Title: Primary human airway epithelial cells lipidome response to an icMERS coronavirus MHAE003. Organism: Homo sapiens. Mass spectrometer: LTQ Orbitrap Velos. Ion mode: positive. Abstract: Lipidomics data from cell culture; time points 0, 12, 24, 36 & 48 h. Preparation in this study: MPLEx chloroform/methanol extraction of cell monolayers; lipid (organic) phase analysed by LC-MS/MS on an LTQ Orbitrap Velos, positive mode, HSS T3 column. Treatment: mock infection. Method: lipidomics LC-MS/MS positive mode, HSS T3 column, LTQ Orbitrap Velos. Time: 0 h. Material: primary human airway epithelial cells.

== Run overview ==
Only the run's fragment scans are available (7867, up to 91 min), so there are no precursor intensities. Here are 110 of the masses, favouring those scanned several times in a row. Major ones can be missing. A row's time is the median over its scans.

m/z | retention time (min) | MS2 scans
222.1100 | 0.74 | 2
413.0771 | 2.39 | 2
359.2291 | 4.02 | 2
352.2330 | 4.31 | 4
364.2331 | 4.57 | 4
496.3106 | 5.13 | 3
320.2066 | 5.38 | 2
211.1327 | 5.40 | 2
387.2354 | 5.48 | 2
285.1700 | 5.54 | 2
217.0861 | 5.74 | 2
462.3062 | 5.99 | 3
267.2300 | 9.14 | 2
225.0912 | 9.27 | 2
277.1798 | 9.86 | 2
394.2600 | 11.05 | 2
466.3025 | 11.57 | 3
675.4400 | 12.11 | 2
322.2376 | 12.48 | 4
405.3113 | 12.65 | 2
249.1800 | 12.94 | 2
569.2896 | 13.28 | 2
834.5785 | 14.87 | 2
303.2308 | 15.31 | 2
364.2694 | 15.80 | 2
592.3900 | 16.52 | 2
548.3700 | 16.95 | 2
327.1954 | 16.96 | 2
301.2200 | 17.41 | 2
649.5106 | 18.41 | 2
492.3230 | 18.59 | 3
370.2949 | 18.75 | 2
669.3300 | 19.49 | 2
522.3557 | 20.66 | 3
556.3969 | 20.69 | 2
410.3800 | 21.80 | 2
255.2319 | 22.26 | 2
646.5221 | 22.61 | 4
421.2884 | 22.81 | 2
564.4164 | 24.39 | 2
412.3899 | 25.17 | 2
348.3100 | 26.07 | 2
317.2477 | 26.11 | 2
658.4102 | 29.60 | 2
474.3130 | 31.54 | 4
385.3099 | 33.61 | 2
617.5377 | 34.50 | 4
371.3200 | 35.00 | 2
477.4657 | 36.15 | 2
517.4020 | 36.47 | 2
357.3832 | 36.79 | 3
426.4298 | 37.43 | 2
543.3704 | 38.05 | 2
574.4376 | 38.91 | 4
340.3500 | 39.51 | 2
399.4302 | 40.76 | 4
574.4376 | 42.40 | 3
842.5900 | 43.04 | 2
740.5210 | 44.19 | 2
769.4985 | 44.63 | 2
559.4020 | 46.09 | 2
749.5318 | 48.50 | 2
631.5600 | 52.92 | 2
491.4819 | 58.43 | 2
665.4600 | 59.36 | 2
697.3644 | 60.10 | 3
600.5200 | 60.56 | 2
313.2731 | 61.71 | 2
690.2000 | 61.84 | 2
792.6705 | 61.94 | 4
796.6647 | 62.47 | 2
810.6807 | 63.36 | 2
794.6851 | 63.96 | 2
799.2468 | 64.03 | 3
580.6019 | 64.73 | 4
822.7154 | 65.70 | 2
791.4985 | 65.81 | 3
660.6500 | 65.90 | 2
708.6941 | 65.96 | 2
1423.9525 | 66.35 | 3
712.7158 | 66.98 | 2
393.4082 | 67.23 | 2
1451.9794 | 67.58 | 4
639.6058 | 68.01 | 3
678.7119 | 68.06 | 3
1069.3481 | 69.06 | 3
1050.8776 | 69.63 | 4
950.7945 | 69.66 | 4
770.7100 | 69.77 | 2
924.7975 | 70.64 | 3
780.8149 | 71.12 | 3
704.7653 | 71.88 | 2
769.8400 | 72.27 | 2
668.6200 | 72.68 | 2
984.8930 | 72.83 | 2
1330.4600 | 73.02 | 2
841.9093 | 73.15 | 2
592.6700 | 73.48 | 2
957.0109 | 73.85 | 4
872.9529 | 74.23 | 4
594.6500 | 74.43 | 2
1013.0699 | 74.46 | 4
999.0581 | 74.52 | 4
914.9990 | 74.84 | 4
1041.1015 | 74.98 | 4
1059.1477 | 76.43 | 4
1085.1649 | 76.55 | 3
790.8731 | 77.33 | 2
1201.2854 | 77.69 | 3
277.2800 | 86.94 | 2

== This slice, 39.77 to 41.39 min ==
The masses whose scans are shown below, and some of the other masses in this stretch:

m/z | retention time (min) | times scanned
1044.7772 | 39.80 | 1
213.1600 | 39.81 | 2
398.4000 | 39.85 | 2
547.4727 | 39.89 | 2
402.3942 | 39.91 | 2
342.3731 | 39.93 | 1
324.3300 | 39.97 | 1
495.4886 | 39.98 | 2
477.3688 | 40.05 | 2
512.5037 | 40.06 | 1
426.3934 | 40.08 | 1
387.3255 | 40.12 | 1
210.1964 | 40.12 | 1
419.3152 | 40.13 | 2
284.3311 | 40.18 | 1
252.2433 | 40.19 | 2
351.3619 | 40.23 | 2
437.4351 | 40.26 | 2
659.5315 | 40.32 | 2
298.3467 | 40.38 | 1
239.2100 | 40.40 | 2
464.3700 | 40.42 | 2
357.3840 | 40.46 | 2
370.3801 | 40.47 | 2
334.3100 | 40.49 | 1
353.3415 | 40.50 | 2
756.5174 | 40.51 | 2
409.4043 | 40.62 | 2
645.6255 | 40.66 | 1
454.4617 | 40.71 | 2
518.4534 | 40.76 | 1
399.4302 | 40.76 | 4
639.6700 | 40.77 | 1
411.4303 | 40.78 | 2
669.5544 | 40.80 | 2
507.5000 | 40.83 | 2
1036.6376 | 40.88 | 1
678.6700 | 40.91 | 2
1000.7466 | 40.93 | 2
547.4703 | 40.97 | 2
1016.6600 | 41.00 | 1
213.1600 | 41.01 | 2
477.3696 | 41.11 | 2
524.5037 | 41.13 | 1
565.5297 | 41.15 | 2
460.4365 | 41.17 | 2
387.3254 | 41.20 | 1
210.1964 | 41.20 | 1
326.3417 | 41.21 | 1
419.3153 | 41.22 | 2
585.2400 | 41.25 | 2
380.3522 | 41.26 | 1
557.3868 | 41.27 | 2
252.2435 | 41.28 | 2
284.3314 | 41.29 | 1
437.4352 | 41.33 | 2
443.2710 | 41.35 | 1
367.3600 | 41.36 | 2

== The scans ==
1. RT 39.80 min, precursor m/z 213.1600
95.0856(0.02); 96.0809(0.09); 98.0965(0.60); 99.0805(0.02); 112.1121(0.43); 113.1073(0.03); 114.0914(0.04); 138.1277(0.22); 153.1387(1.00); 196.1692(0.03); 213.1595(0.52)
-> C11H21N2O2+; most likely C11H20N2O2 as [M+H]+. No structure assigned. Confidence 0.90.
Peak formulas, by exact mass:
m/z 213.1595 C11H21N2O2+ precursor
m/z 153.1387 C9H17N2+ (loss of C2H4O2)
m/z 138.1277 C9H16N+ (loss of C2H5NO2)
m/z 112.1121 C7H14N+
m/z 98.0965 C6H12N+
m/z 96.0809 C6H10N+

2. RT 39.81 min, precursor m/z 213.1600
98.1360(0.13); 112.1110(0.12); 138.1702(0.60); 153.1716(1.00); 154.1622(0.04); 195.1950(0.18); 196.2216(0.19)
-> Composition C11H21N2O2+; not identified further. This scan alone may not settle the call. Much of the strong signal is not assigned to this ion.

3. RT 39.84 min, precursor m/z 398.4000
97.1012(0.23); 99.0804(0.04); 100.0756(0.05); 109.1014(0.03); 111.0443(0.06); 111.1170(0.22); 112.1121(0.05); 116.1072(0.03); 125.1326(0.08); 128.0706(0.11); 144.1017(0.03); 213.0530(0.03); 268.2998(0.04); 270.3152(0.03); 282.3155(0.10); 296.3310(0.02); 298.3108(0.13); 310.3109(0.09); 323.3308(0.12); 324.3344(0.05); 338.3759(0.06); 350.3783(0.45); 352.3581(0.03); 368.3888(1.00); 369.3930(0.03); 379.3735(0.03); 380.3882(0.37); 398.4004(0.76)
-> Tentative composition C25H52NO2+. Confidence 0.67.
Peak formulas, by exact mass:
m/z 398.4004 C25H52NO2+ precursor
m/z 380.3882 C25H50NO+ (loss of H2O)
m/z 368.3888 C24H50NO+ (loss of CH2O)
m/z 350.3783 C24H48N+ (loss of CH4O2)
m/z 338.3759 C23H48N+ (loss of C2H4O2)
m/z 323.3308 C22H43O+ (loss of C3H9NO)
m/z 310.3109 C20H40NO+ (loss of C5H12O)
m/z 298.3108 C19H40NO+
m/z 282.3155 C19H40N+
m/z 125.1326 C9H17+
m/z 112.1121 C7H14N+
m/z 111.1170 C8H15+
m/z 100.0756 C5H10NO+
m/z 99.0804 C6H11O+
m/z 97.1012 C7H13+

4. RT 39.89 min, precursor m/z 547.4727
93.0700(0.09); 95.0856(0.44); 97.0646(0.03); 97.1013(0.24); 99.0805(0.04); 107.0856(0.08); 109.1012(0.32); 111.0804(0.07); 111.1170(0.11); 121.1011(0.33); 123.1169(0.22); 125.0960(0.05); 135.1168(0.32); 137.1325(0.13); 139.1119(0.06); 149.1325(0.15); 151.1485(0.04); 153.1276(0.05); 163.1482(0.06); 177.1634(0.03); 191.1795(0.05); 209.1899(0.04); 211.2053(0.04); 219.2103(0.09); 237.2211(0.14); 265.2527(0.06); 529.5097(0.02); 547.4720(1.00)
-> C35H63O4+; most likely C35H64O5 as [M+H-H2O]+. No structure assigned. Confidence 0.92. Likely class: Glycerolipids.
Peak formulas, by exact mass:
m/z 547.4720 C35H63O4+ precursor
m/z 265.2527 C18H33O+
m/z 237.2211 C16H29O+
m/z 219.2103 C16H27+
m/z 211.2053 C14H27O+
m/z 209.1899 C14H25O+
m/z 191.1795 C14H23+
m/z 177.1634 C13H21+
m/z 163.1482 C12H19+
m/z 153.1276 C10H17O+
m/z 151.1485 C11H19+
m/z 149.1325 C11H17+
m/z 139.1119 C9H15O+
m/z 137.1325 C10H17+
m/z 135.1168 C10H15+
m/z 125.0960 C8H13O+
m/z 123.1169 C9H15+
m/z 121.1011 C9H13+
m/z 111.1170 C8H15+
m/z 111.0804 C7H11O+
m/z 109.1012 C8H13+
m/z 107.0856 C8H11+
m/z 99.0805 C6H11O+
m/z 97.1013 C7H13+
m/z 97.0646 C6H9O+
m/z 95.0856 C7H11+
m/z 93.0700 C7H9+

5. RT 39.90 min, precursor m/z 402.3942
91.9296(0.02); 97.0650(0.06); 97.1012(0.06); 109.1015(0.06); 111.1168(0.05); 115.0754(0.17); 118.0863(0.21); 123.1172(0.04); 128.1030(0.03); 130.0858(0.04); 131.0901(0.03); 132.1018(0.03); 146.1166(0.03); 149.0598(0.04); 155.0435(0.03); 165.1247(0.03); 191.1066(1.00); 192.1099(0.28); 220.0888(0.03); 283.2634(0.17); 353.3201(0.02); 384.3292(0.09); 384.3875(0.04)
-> Tentative composition C24H52NO3+. This scan alone may not settle the call.

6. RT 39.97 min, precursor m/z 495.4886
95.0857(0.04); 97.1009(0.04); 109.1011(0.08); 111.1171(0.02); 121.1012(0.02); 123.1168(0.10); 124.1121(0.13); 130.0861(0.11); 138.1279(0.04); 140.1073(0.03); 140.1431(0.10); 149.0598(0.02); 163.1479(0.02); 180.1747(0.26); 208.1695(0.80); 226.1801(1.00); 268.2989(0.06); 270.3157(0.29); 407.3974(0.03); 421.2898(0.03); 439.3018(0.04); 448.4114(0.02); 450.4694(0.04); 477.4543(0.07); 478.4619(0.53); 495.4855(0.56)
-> Tentative composition C31H63N2O2+. Confidence 0.59.
Peak formulas, by exact mass:
m/z 495.4855 C31H63N2O2+ precursor
m/z 478.4619 C31H60NO2+ (loss of NH3)
m/z 270.3157 C18H40N+
m/z 268.2989 C18H38N+
m/z 226.1801 C13H24NO2+
m/z 208.1695 C13H22NO+
m/z 180.1747 C12H22N+
m/z 140.1431 C9H18N+
m/z 138.1279 C9H16N+
m/z 130.0861 C6H12NO2+
m/z 124.1121 C8H14N+
m/z 123.1168 C9H15+
m/z 109.1011 C8H13+
m/z 95.0857 C7H11+

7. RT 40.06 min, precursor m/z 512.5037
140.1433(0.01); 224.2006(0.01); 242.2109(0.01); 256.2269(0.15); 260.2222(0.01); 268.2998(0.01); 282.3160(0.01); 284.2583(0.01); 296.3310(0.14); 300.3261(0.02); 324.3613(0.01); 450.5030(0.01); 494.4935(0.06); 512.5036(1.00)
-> C32H66NO3+; most likely C32H65NO3 as [M+H]+. No structure assigned. Confidence 0.87.
Peak formulas, by exact mass:
m/z 512.5036 C32H66NO3+ precursor
m/z 494.4935 C32H64NO2+ (loss of H2O)
m/z 324.3613 C22H46N+
m/z 300.3261 C19H42NO+
m/z 296.3310 C20H42N+
m/z 268.2998 C18H38N+
m/z 256.2269 C15H30NO2+
m/z 224.2006 C14H26NO+
m/z 140.1433 C9H18N+

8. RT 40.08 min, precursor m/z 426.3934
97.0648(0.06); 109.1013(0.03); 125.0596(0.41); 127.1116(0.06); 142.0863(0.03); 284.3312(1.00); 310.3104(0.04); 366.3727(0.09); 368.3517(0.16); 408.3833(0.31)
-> C26H52NO3+; most likely C26H51NO3 as [M+H]+. No structure assigned. Confidence 0.94.
Peak formulas, by exact mass:
m/z 408.3833 C26H50NO2+ (loss of H2O)
m/z 368.3517 C23H46NO2+ (loss of C3H6O)
m/z 366.3727 C24H48NO+ (loss of C2H4O2)
m/z 310.3104 C20H40NO+
m/z 284.3312 C19H42N+
m/z 127.1116 C8H15O+
m/z 125.0596 C7H9O2+
m/z 97.0648 C6H9O+

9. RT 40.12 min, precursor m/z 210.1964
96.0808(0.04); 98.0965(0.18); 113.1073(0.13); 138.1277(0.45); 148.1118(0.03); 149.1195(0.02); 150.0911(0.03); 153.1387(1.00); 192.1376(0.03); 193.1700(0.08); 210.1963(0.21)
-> C12H24N3+; most likely C12H23N3 as [M+H]+. No structure assigned. Confidence 0.85.
Peak formulas, by exact mass:
m/z 210.1963 C12H24N3+ precursor
m/z 193.1700 C12H21N2+ (loss of NH3)
m/z 153.1387 C9H17N2+ (loss of C3H7N)
m/z 138.1277 C9H16N+ (loss of C3H8N2)
m/z 113.1073 C6H13N2+ (loss of C6H11N)
m/z 98.0965 C6H12N+
m/z 96.0808 C6H10N+

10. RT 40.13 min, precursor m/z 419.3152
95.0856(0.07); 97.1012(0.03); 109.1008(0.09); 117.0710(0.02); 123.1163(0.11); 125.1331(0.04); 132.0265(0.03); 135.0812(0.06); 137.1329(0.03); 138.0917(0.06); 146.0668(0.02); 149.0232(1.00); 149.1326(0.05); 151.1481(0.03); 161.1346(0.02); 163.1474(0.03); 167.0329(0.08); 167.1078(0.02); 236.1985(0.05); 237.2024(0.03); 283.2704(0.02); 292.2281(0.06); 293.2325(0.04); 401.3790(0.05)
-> C26H43O4+; most likely C26H42O4 as [M+H]+. No structure assigned. Confidence 0.92.
Peak formulas, by exact mass:
m/z 167.0329 C8H7O4+
m/z 149.1326 C11H17+
m/z 149.0232 C8H5O3+
m/z 135.0812 C9H11O+
m/z 123.1163 C9H15+
m/z 109.1008 C8H13+
m/z 95.0856 C7H11+
Ranked candidates for C26H42O4 [M+H]+:
2-(16-methylheptadecoxycarbonyl)benzoic acid, CC(C)CCCCCCCCCCCCCCCOC(=O)c1ccccc1C(=O)O, p=4%
2-octadecoxycarbonylbenzoic acid, CCCCCCCCCCCCCCCCCCOC(=O)c1ccccc1C(=O)O, p=4%
Diisononyl phthalate, CC(C)CCCCCCOC(=O)c1ccccc1C(=O)OCCCCCCC(C)C, p=3%
something else, p=89%

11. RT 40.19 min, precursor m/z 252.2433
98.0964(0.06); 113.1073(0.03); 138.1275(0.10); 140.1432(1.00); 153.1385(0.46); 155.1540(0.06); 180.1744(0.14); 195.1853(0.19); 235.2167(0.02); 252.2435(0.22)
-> C15H30N3+; most likely C15H29N3 as [M+H]+. No structure assigned. Confidence 0.98.
Peak formulas, by exact mass:
m/z 252.2435 C15H30N3+ precursor
m/z 195.1853 C12H23N2+ (loss of C3H7N)
m/z 180.1744 C12H22N+ (loss of C3H8N2)
m/z 155.1540 C9H19N2+ (loss of C6H11N)
m/z 153.1385 C9H17N2+ (loss of C6H13N)
m/z 140.1432 C9H18N+
m/z 138.1275 C9H16N+
m/z 98.0964 C6H12N+

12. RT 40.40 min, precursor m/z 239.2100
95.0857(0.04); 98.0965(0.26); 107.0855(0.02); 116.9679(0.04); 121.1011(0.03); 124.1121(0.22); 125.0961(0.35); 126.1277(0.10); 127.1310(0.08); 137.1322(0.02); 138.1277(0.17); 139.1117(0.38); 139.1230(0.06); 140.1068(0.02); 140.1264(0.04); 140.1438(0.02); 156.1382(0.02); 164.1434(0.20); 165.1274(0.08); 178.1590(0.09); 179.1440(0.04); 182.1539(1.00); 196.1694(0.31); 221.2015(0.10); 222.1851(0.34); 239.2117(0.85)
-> C14H27N2O+; most likely C14H26N2O as [M+H]+. No structure assigned. Confidence 0.71.
Peak formulas, by exact mass:
m/z 239.2117 C14H27N2O+ precursor
m/z 222.1851 C14H24NO+ (loss of NH3)
m/z 221.2015 C14H25N2+ (loss of H2O)
m/z 196.1694 C12H22NO+ (loss of C2H5N)
m/z 182.1539 C11H20NO+ (loss of C3H7N)
m/z 179.1440 C12H19O+ (loss of C2H8N2)
m/z 178.1590 C12H20N+ (loss of C2H7NO)
m/z 165.1274 C11H17O+ (loss of C3H10N2)
m/z 164.1434 C11H18N+ (loss of C3H9NO)
m/z 139.1230 C8H15N2+
m/z 139.1117 C9H15O+
m/z 138.1277 C9H16N+
m/z 126.1277 C8H16N+
m/z 125.0961 C8H13O+
m/z 124.1121 C8H14N+
m/z 98.0965 C6H12N+

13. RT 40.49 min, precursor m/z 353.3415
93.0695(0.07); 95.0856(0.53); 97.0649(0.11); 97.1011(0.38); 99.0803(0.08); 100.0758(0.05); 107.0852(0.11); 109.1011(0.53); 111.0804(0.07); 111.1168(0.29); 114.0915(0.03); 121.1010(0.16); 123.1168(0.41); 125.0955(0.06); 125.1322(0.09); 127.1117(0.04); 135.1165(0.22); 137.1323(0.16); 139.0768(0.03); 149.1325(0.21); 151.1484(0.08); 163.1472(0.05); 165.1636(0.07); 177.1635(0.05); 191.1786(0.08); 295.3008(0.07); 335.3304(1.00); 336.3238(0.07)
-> C23H45O2+; most likely C23H44O2 as [M+H]+. No structure assigned. Confidence 0.87.
Peak formulas, by exact mass:
m/z 335.3304 C23H43O+ (loss of H2O)
m/z 295.3008 C20H39O+ (loss of C3H6O)
m/z 191.1786 C14H23+
m/z 177.1635 C13H21+
m/z 165.1636 C12H21+
m/z 163.1472 C12H19+
m/z 151.1484 C11H19+
m/z 149.1325 C11H17+
m/z 137.1323 C10H17+
m/z 135.1165 C10H15+
m/z 127.1117 C8H15O+
m/z 125.1322 C9H17+
m/z 125.0955 C8H13O+
m/z 123.1168 C9H15+
m/z 121.1010 C9H13+
m/z 111.1168 C8H15+
m/z 111.0804 C7H11O+
m/z 109.1011 C8H13+
m/z 107.0852 C8H11+
m/z 99.0803 C6H11O+
m/z 97.1011 C7H13+
m/z 97.0649 C6H9O+
m/z 95.0856 C7H11+
m/z 93.0695 C7H9+

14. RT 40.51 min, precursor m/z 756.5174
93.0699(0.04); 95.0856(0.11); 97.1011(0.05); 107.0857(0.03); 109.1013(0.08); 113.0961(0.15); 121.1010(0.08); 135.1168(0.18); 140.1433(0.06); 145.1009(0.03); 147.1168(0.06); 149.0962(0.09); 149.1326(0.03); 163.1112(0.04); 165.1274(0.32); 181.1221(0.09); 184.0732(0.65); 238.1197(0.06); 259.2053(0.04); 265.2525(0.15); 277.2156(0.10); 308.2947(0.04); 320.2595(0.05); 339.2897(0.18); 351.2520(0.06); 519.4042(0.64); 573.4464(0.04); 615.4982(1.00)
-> Composition C41H75NO9P+; not identified further. Confidence 0.93.
Peak formulas, by exact mass:
m/z 615.4982 C39H67O5+
m/z 519.4042 C32H55O5+
m/z 351.2520 C21H35O4+
m/z 339.2897 C21H39O3+
m/z 320.2595 C20H34NO2+
m/z 277.2156 C18H29O2+
m/z 265.2525 C18H33O+
m/z 238.1197 C9H21NO4P+
m/z 184.0732 C5H15NO4P+
m/z 181.1221 C11H17O2+
m/z 165.1274 C11H17O+
m/z 163.1112 C11H15O+
m/z 149.0962 C10H13O+
m/z 147.1168 C11H15+
m/z 140.1433 C9H18N+
m/z 135.1168 C10H15+
m/z 121.1010 C9H13+
m/z 113.0961 C7H13O+
m/z 109.1013 C8H13+
m/z 97.1011 C7H13+
m/z 95.0856 C7H11+
m/z 93.0699 C7H9+

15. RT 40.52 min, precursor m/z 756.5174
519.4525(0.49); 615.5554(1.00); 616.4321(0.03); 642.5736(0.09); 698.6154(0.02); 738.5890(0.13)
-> Composition C41H75NO9P+; not identified further. This scan alone may not settle the call.

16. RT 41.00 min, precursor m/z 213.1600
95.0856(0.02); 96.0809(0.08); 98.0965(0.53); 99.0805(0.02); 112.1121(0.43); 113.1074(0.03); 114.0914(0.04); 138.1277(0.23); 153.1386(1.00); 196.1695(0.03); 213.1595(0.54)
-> C11H21N2O2+; most likely C11H20N2O2 as [M+H]+. No structure assigned. Confidence 0.90.
Peak formulas, by exact mass:
m/z 213.1595 C11H21N2O2+ precursor
m/z 153.1386 C9H17N2+ (loss of C2H4O2)
m/z 138.1277 C9H16N+ (loss of C2H5NO2)
m/z 112.1121 C7H14N+
m/z 98.0965 C6H12N+
m/z 96.0809 C6H10N+

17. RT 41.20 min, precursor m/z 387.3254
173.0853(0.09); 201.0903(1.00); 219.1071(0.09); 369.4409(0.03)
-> Candidate ion formulas, none certain: C26H43O2+ 0.74.

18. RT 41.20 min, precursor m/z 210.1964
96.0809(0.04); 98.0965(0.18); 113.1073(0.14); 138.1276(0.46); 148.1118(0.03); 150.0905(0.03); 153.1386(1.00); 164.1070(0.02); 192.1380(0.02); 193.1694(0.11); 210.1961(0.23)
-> C12H24N3+; most likely C12H23N3 as [M+H]+. No structure assigned. Confidence 0.85.
Peak formulas, by exact mass:
m/z 210.1961 C12H24N3+ precursor
m/z 193.1694 C12H21N2+ (loss of NH3)
m/z 153.1386 C9H17N2+ (loss of C3H7N)
m/z 138.1276 C9H16N+ (loss of C3H8N2)
m/z 113.1073 C6H13N2+ (loss of C6H11N)
m/z 98.0965 C6H12N+
m/z 96.0809 C6H10N+

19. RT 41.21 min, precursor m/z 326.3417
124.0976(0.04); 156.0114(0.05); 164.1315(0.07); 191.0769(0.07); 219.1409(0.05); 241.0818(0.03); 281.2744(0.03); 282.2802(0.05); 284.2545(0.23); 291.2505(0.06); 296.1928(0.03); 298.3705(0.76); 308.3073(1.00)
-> Tentative composition C21H44NO+. Confidence 0.73.
Peak formulas, by exact mass:
m/z 282.2802 C18H36NO+ (loss of C3H8)

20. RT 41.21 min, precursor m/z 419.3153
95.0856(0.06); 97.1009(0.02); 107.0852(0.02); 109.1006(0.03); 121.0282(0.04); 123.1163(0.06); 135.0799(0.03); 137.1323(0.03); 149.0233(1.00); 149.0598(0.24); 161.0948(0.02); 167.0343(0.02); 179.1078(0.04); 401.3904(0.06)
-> C26H43O4+; most likely C26H42O4 as [M+H]+. No structure assigned. Confidence 0.91. Likely class: Benzene and substituted derivatives.
Peak formulas, by exact mass:
m/z 149.0598 C9H9O2+
m/z 149.0233 C8H5O3+
m/z 123.1163 C9H15+
m/z 121.0282 C7H5O2+
m/z 95.0856 C7H11+

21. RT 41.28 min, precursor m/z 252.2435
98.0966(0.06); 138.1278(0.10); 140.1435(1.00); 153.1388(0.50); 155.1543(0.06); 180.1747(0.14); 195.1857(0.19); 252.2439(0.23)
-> C15H30N3+; most likely C15H29N3 as [M+H]+. No structure assigned. Confidence 0.98.
Peak formulas, by exact mass:
m/z 252.2439 C15H30N3+ precursor
m/z 195.1857 C12H23N2+ (loss of C3H7N)
m/z 180.1747 C12H22N+ (loss of C3H8N2)
m/z 155.1543 C9H19N2+ (loss of C6H11N)
m/z 153.1388 C9H17N2+ (loss of C6H13N)
m/z 140.1435 C9H18N+
m/z 138.1278 C9H16N+
m/z 98.0966 C6H12N+

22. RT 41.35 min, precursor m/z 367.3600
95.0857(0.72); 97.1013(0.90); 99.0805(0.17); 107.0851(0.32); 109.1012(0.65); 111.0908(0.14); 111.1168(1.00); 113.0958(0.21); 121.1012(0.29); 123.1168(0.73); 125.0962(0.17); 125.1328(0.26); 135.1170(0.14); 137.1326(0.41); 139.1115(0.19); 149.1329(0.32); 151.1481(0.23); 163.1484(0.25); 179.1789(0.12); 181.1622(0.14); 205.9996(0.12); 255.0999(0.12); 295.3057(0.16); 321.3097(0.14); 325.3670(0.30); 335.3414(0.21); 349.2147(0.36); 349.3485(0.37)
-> Composition C24H47O2+; not identified further. Confidence 0.99.
Peak formulas, by exact mass:
m/z 349.3485 C24H45O+ (loss of H2O)
m/z 179.1789 C13H23+
m/z 163.1484 C12H19+
m/z 151.1481 C11H19+
m/z 149.1329 C11H17+
m/z 139.1115 C9H15O+
m/z 137.1326 C10H17+
m/z 135.1170 C10H15+
m/z 125.1328 C9H17+
m/z 125.0962 C8H13O+
m/z 123.1168 C9H15+
m/z 121.1012 C9H13+
m/z 113.0958 C7H13O+
m/z 111.1168 C8H15+
m/z 109.1012 C8H13+
m/z 107.0851 C8H11+
m/z 99.0805 C6H11O+
m/z 97.1013 C7H13+
m/z 95.0857 C7H11+

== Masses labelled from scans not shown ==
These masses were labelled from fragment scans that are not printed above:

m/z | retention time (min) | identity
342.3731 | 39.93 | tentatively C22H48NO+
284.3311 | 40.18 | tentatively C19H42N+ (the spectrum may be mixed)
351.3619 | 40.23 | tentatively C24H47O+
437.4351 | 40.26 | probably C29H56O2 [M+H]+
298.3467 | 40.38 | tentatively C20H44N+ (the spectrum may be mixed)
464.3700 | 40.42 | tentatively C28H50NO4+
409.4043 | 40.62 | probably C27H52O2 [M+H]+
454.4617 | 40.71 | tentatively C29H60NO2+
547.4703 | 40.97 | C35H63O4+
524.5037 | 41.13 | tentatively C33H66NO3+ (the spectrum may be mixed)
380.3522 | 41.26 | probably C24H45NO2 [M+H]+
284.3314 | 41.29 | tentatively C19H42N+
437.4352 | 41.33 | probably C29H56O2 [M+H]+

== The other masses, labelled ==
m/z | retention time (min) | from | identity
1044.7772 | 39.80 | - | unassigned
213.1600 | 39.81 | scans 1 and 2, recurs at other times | probably C11H20N2O2 [M+H]+ (perhaps background, or a peak's tail)
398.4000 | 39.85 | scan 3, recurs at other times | tentatively C25H52NO2+ (perhaps background, or a peak's tail)
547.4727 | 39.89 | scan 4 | probably C35H64O5 [M+H-H2O]+
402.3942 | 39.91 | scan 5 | tentatively C24H52NO3+
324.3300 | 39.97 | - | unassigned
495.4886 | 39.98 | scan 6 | tentatively C31H63N2O2+
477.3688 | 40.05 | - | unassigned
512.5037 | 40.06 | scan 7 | probably C32H65NO3 [M+H]+
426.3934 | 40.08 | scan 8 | probably C26H51NO3 [M+H]+
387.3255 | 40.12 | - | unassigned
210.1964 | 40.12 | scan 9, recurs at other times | probably C12H23N3 [M+H]+ (perhaps background, or a peak's tail)
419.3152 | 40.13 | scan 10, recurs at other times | probably C26H42O4 [M+H]+ (perhaps background, or a peak's tail)
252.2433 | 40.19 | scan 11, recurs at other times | probably C15H29N3 [M+H]+ (perhaps background, or a peak's tail)
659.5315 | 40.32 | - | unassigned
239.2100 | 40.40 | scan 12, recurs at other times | probably C14H26N2O [M+H]+ (perhaps background, or a peak's tail)
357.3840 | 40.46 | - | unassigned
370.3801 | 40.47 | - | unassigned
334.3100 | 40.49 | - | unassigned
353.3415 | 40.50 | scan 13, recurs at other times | probably C23H44O2 [M+H]+ (perhaps background, or a peak's tail)
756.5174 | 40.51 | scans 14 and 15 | C41H75NO9P+
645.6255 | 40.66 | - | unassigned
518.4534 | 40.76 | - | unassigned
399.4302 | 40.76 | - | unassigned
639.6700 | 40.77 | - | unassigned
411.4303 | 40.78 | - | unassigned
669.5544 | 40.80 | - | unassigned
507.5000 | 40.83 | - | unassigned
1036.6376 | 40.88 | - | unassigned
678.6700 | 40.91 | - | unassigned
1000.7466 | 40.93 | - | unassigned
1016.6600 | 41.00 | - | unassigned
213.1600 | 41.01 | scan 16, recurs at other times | probably C11H20N2O2 [M+H]+ (perhaps background, or a peak's tail)
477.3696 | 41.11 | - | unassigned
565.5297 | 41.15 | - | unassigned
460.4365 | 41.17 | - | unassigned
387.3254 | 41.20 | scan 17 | unassigned
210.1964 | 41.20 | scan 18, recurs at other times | probably C12H23N3 [M+H]+ (perhaps background, or a peak's tail)
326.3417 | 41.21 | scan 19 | tentatively C21H44NO+
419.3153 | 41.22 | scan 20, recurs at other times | probably C26H42O4 [M+H]+ (perhaps background, or a peak's tail)
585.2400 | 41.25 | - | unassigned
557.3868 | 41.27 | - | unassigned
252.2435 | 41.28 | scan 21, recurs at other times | probably C15H29N3 [M+H]+ (perhaps background, or a peak's tail)
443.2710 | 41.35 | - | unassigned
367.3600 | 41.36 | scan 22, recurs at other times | C24H47O2+ (perhaps background, or a peak's tail)